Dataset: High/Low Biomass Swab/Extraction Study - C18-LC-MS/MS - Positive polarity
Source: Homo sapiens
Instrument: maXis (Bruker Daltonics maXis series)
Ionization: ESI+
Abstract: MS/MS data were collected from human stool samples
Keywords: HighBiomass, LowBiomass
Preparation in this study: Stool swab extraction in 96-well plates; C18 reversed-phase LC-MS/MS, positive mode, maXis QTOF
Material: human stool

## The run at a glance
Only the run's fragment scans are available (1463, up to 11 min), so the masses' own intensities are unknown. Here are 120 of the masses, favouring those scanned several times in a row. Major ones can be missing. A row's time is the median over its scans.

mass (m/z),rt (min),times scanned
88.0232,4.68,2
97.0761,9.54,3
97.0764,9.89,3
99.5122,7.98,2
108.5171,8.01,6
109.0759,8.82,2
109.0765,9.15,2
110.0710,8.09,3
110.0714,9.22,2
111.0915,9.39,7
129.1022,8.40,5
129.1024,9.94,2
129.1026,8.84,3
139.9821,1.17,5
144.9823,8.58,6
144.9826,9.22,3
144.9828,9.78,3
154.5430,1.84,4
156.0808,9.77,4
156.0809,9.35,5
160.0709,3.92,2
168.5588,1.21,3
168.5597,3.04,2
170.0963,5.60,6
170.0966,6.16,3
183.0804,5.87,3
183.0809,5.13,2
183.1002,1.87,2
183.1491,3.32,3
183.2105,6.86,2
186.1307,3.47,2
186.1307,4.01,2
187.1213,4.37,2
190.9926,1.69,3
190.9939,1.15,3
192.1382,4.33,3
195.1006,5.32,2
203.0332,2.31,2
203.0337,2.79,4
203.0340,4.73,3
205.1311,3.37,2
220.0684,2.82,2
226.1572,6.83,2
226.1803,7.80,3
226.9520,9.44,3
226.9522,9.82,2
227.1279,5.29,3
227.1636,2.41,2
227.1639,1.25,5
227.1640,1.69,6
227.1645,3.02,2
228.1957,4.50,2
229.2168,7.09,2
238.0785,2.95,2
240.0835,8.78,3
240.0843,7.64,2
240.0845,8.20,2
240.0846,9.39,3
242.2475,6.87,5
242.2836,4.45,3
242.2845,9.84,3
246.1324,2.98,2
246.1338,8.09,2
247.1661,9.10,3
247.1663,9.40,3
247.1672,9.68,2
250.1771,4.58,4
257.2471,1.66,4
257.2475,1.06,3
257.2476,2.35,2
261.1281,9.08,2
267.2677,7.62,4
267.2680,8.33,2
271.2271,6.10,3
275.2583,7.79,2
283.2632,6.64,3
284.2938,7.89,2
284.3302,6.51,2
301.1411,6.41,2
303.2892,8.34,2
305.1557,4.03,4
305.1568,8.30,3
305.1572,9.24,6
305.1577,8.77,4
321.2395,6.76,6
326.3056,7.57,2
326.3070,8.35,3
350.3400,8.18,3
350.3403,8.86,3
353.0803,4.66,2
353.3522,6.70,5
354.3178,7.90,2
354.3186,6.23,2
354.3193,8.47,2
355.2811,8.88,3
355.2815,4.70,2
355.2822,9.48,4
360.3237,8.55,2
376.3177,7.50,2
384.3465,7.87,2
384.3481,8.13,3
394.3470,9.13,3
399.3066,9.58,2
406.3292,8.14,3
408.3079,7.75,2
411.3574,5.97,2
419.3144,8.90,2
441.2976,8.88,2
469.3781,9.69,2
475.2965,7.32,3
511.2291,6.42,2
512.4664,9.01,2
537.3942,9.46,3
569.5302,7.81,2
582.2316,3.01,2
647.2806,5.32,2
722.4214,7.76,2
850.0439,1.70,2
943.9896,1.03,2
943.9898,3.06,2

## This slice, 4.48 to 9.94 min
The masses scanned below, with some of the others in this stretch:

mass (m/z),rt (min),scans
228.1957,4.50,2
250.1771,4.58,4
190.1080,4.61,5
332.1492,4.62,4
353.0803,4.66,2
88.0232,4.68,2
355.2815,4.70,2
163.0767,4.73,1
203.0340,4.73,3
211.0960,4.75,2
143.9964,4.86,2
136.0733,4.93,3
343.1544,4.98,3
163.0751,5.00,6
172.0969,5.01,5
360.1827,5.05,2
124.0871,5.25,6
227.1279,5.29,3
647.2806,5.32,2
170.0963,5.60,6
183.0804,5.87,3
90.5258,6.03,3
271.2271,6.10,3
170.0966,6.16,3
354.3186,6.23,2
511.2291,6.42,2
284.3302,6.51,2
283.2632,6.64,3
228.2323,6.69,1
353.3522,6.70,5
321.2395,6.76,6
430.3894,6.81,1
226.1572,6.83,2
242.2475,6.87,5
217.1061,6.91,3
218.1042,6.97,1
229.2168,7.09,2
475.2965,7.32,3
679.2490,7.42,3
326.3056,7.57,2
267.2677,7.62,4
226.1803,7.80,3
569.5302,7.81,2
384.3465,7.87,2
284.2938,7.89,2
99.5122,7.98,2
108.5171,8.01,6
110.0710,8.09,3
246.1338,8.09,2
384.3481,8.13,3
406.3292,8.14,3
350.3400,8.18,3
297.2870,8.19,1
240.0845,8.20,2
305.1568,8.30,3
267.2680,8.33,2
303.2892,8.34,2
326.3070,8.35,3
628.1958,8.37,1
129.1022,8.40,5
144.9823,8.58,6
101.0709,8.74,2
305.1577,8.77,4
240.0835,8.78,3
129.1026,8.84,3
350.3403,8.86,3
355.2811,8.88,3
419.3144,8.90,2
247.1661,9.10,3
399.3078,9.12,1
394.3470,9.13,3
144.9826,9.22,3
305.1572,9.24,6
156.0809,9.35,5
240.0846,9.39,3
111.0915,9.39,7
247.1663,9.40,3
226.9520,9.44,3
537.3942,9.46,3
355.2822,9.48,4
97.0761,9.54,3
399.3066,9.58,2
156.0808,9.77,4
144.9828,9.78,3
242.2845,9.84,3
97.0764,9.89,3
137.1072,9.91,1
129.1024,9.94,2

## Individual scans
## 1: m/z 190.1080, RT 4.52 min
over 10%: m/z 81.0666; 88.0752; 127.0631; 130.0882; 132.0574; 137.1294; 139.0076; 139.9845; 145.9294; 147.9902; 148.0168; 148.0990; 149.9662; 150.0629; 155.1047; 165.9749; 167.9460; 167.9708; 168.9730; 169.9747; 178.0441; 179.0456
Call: Ion formula probably C8H16NO4+. This scan alone may not settle the call. Much of the strong signal is not assigned to this ion.

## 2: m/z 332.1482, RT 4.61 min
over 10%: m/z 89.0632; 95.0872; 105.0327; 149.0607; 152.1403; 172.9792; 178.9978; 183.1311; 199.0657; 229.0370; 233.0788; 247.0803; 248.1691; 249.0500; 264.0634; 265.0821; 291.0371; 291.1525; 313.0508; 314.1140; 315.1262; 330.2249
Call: Ion formula probably C18H22NO5+. This scan alone may not settle the call. Much of the strong signal is not assigned to this ion.

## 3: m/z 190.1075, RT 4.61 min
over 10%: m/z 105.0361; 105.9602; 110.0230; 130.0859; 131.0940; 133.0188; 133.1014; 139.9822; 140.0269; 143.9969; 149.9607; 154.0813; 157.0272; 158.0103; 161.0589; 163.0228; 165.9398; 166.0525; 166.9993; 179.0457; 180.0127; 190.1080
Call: Ion formula probably C8H16NO4+. This scan alone may not settle the call. Much of the strong signal is not assigned to this ion.

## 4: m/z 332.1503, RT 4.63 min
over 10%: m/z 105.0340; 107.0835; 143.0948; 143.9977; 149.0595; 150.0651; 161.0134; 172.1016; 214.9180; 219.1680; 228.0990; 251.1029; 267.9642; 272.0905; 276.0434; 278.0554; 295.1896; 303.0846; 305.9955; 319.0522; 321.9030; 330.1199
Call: Ion formula probably C18H22NO5+. Much of the strong signal is not assigned to this ion.

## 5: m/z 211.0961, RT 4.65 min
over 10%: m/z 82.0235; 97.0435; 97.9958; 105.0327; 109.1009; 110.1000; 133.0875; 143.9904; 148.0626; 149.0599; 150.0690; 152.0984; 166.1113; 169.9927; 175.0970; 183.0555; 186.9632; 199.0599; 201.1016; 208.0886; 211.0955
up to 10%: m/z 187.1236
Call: Ion formula probably C11H15O4+. This scan alone may not settle the call.

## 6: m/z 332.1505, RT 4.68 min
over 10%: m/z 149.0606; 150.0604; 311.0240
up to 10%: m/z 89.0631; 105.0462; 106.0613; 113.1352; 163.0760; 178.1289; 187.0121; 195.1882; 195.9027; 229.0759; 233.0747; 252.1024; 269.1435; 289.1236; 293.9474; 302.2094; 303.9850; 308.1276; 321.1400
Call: Ion formula probably C18H22NO5+.
Peaks:
- 252.1024 C16H14NO2+
- 163.0760 C10H11O2+ loss of C8H11NO3
- 149.0606 C9H9O2+ loss of C9H13NO3

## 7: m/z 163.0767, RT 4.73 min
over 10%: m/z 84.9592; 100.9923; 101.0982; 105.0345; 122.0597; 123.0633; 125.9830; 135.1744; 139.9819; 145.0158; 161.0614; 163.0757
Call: The ion is C10H11O2+. This scan alone may not settle the call.

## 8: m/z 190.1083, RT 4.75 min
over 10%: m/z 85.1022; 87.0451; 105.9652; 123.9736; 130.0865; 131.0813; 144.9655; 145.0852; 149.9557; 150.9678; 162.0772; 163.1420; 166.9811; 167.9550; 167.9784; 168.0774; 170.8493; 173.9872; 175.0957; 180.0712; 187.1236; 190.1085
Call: Ion formula probably C8H16NO4+. This scan alone may not settle the call. Much of the strong signal is not assigned to this ion.

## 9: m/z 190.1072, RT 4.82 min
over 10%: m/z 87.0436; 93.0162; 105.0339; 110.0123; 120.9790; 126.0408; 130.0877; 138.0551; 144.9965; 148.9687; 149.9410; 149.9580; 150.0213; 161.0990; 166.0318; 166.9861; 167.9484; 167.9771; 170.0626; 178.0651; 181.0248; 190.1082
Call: Ion formula probably C8H16NO4+. Much of the strong signal is not assigned to this ion.

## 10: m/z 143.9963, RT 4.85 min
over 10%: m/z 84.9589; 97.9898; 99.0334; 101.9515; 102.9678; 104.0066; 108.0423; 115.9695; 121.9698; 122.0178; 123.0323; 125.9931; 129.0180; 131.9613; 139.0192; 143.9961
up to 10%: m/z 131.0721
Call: Reads as inorganic or metal-containing ion. This scan alone may not settle the call.

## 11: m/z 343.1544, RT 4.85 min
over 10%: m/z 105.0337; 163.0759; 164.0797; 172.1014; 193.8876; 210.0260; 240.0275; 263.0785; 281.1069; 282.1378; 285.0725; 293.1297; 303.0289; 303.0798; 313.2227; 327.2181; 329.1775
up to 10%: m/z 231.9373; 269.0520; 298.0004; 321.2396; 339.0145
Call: Ion formula probably C20H23O5+. Much of the strong signal is not assigned to this ion.

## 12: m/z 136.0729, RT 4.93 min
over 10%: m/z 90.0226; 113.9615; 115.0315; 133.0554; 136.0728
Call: Ion formula probably C6H11NNaO+. This scan alone may not settle the call.

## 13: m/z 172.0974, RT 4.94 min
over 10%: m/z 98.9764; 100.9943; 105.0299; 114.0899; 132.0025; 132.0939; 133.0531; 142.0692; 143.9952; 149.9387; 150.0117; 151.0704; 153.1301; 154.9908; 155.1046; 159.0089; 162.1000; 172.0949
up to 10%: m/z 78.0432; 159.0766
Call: Ion formula probably C8H14NO3+. This ion alone may not settle the call. Much of the strong signal is not assigned to this ion.

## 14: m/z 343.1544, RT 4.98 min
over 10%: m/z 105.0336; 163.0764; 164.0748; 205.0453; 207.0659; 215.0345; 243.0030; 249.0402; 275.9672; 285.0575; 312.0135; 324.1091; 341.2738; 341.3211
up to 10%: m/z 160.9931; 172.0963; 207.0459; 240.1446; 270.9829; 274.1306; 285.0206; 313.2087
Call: Tentatively Di(propylene glycol) dibenzoate, CC(COCC(C)OC(=O)c1ccccc1)OC(=O)c1ccccc1 (C20H22O5, [M+H]+).
Peaks:
- 215.0345 C12H7O4+ loss of C8H16O
- 207.0659 C11H11O4+ loss of C9H12O
- 163.0764 C10H11O2+ loss of C10H12O3
- 105.0336 C7H5O+
Structure candidates for C20H22O5 [M+H]+, most likely first:
- Di(propylene glycol) dibenzoate, CC(COCC(C)OC(=O)c1ccccc1)OC(=O)c1ccccc1 61%
- 2-(2-benzoyloxypropoxy)propyl benzoate, CC(COC(=O)c1ccccc1)OCC(C)OC(=O)c1ccccc1 11%
- 2-(1-benzoyloxypropan-2-yloxy)propyl benzoate, CC(COC(=O)c1ccccc1)OC(C)COC(=O)c1ccccc1 3%
- other 25%

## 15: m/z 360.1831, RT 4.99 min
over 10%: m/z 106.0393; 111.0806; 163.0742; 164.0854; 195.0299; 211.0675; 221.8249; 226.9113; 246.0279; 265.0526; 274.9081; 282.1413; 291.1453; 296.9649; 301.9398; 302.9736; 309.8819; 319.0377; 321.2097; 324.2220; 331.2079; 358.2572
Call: Ion formula probably C20H26NO5+. This scan alone may not settle the call. Much of the strong signal is not assigned to this ion.

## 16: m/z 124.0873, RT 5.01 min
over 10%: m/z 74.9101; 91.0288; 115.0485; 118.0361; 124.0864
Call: The ion is C6H10N3+. This scan alone may not settle the call.

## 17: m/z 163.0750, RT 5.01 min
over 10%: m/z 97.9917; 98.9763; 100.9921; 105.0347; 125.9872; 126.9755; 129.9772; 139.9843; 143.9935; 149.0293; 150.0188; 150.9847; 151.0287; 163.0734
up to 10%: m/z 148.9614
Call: Ion formula probably C10H11O2+. This scan alone may not settle the call. Much of the strong signal is not assigned to this ion.

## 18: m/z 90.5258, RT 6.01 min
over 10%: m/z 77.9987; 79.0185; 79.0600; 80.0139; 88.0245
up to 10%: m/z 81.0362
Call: No confident match or formula.

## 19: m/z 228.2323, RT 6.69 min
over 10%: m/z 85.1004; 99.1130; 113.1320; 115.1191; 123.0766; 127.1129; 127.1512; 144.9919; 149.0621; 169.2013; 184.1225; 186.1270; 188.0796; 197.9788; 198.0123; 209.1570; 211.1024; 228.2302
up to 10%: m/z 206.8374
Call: Low-mass fragments fit 127.1129 C8H15O+, 113.1320 C8H17+, 85.1004 C6H13+.

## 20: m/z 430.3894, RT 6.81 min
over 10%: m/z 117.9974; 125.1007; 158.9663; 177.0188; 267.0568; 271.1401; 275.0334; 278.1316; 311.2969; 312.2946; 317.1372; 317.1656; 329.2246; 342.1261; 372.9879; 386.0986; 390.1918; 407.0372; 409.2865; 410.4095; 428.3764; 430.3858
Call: Ion formula probably C25H52NO4+. Much of the strong signal is not assigned to this ion.

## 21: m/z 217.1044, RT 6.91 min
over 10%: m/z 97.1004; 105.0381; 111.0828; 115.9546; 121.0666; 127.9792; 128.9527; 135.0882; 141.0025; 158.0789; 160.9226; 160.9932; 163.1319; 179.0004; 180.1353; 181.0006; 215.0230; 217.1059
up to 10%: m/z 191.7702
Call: Low-mass fragments fit 97.1004 C7H13+.

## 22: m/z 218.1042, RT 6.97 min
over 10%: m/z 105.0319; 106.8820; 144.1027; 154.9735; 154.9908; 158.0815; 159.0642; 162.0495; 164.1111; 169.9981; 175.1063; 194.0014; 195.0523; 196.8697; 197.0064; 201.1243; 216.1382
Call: Mass differences fit C2H4O2 to 158.0815, C2H2O3 to 144.1027.

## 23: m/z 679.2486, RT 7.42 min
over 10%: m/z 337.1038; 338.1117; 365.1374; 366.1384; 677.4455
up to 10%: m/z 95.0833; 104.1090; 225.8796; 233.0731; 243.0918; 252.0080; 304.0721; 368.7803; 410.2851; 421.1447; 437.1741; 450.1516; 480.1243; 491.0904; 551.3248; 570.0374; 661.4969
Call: Ion formula probably C35H35N8O5S+.
Structure candidates for C35H34N8O5S [M+H]+, most likely first:
- [C-]#[N+]C(=Cc1cc2c(s1)-c1ccc(N(C)CCOC(=O)NCc3ccc(COc4nc(N)nc5nc[nH]c45)cc3)cc1C2(C)C)C(=O)OC 22%
- COC(=O)C(C#N)=Cc1cc2c(s1)-c1ccc(N(C)CCOC(=O)NCc3ccc(COc4nc(N)nc5nc[nH]c45)cc3)cc1C2(C)C 11%
- other 67%

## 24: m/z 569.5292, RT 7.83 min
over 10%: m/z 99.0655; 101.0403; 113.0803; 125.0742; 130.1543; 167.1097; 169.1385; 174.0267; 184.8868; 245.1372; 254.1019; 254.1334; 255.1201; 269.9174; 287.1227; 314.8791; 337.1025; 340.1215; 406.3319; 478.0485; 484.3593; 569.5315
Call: Low-mass fragments fit 99.0655 C3H7N4+.

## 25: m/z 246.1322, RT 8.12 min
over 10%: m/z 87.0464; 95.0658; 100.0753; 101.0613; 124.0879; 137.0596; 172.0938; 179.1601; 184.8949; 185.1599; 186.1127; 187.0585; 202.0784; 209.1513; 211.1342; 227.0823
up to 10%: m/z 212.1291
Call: Mass differences fit C3H9N to 187.0585, C6H10O4 to 100.0753.

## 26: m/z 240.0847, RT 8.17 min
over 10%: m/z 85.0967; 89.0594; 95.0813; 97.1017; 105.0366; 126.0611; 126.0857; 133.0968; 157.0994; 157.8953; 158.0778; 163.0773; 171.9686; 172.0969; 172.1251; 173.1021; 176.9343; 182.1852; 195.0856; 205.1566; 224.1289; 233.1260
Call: Low-mass fragments fit 89.0594 C4H9O2+.

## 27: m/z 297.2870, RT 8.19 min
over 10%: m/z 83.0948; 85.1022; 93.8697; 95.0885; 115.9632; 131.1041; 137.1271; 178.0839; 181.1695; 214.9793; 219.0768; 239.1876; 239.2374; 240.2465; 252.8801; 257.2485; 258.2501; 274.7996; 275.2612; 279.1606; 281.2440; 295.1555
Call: Low-mass fragments fit 85.1022 C6H13+.

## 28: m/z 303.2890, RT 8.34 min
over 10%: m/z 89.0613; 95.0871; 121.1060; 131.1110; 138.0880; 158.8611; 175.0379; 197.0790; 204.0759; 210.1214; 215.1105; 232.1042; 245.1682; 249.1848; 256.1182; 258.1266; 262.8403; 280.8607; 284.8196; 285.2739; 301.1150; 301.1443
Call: Low-mass fragments fit 95.0871 C7H11+, 89.0613 C4H9O2+.

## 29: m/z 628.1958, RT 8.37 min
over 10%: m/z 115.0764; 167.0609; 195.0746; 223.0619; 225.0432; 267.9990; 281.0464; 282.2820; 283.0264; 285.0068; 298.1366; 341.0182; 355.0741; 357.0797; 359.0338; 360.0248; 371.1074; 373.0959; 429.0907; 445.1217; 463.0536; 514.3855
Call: Reads as siloxane background ion. This scan alone may not settle the call.

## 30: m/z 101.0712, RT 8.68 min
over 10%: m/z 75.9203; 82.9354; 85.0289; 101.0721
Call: Ion formula probably C4H9N2O+.

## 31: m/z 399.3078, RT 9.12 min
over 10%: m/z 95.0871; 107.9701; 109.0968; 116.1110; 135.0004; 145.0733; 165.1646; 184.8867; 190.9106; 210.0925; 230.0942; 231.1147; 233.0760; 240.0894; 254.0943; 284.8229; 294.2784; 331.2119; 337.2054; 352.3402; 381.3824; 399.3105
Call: Low-mass fragments fit 165.1646 C12H21+, 95.0871 C7H11+.

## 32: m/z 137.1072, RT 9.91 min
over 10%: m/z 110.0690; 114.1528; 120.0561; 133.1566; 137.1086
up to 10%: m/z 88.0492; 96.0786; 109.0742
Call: Ion formula probably C8H13N2+.

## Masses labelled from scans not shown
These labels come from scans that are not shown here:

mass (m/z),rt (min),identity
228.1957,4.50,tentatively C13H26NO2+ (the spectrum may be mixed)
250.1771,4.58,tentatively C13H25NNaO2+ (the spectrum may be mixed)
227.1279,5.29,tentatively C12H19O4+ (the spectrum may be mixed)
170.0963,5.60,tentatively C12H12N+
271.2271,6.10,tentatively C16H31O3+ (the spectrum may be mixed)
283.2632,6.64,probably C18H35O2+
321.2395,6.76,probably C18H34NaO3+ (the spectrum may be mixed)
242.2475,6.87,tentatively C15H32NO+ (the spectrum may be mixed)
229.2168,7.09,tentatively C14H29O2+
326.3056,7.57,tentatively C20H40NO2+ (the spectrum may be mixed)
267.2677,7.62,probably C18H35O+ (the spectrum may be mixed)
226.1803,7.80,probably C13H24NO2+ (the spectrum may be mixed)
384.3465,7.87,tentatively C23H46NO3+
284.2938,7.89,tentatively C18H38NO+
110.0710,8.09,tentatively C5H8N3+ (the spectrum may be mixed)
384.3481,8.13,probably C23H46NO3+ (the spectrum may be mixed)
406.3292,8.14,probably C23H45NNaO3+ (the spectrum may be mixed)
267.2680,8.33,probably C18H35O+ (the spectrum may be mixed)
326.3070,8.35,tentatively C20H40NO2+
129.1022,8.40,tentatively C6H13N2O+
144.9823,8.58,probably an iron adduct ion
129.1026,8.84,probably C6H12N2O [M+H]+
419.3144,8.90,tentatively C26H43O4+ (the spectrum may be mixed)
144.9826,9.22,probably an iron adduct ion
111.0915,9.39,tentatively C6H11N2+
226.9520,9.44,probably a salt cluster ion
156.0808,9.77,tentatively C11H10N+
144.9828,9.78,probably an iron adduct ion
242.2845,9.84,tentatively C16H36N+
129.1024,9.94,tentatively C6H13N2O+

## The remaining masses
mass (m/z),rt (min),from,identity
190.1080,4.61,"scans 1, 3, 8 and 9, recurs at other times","tentatively C8H16NO4+ (the spectrum may be mixed) (perhaps background, or a peak's tail)"
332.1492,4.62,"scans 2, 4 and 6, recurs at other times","tentatively C18H22NO5+ (the spectrum may be mixed) (perhaps background, or a peak's tail)"
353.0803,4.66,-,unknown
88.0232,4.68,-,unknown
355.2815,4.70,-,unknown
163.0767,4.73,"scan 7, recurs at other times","probably C10H11O2+ (perhaps background, or a peak's tail)"
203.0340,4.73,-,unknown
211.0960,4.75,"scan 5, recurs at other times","tentatively C11H15O4+ (perhaps background, or a peak's tail)"
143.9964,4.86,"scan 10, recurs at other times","probably an inorganic or metal-containing ion (perhaps background, or a peak's tail)"
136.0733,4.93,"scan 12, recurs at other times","tentatively C6H11NNaO+ (perhaps background, or a peak's tail)"
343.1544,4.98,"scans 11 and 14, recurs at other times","tentatively Di(propylene glycol) dibenzoate, C20H22O5 [M+H]+, usually a lab contaminant (perhaps background, or a peak's tail)"
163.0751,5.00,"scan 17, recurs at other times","tentatively C10H11O2+ (the spectrum may be mixed) (perhaps background, or a peak's tail)"
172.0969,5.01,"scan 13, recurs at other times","tentatively C8H14NO3+ (the spectrum may be mixed) (perhaps background, or a peak's tail)"
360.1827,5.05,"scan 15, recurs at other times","tentatively C20H26NO5+ (the spectrum may be mixed) (perhaps background, or a peak's tail)"
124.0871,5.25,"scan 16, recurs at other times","probably C6H10N3+ (perhaps background, or a peak's tail)"
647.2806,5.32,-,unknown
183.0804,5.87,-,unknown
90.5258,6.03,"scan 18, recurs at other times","unknown (perhaps background, or a peak's tail)"
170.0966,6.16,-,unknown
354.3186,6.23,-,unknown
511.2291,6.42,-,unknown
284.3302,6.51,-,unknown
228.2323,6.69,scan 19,unknown
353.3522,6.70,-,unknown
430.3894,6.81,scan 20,tentatively C25H52NO4+ (the spectrum may be mixed)
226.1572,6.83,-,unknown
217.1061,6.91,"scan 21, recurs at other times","unknown (perhaps background, or a peak's tail)"
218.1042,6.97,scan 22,unknown
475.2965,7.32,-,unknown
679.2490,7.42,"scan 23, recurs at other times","tentatively C35H35N8O5S+ (perhaps background, or a peak's tail)"
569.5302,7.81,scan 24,unknown
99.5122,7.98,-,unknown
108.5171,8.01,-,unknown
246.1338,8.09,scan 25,unknown
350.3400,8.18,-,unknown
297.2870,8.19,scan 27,unknown
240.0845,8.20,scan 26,unknown
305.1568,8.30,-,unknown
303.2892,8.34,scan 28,unknown
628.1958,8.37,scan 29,probably a siloxane background ion
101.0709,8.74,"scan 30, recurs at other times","tentatively C4H9N2O+ (perhaps background, or a peak's tail)"
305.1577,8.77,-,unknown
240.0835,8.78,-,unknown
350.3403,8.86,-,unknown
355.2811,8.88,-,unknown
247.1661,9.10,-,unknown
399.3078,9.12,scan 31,unknown
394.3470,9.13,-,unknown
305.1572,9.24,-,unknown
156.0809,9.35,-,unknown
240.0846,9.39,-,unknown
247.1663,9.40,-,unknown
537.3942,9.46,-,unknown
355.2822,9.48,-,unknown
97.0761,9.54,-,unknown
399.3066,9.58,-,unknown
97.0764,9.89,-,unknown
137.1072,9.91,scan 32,tentatively C8H13N2+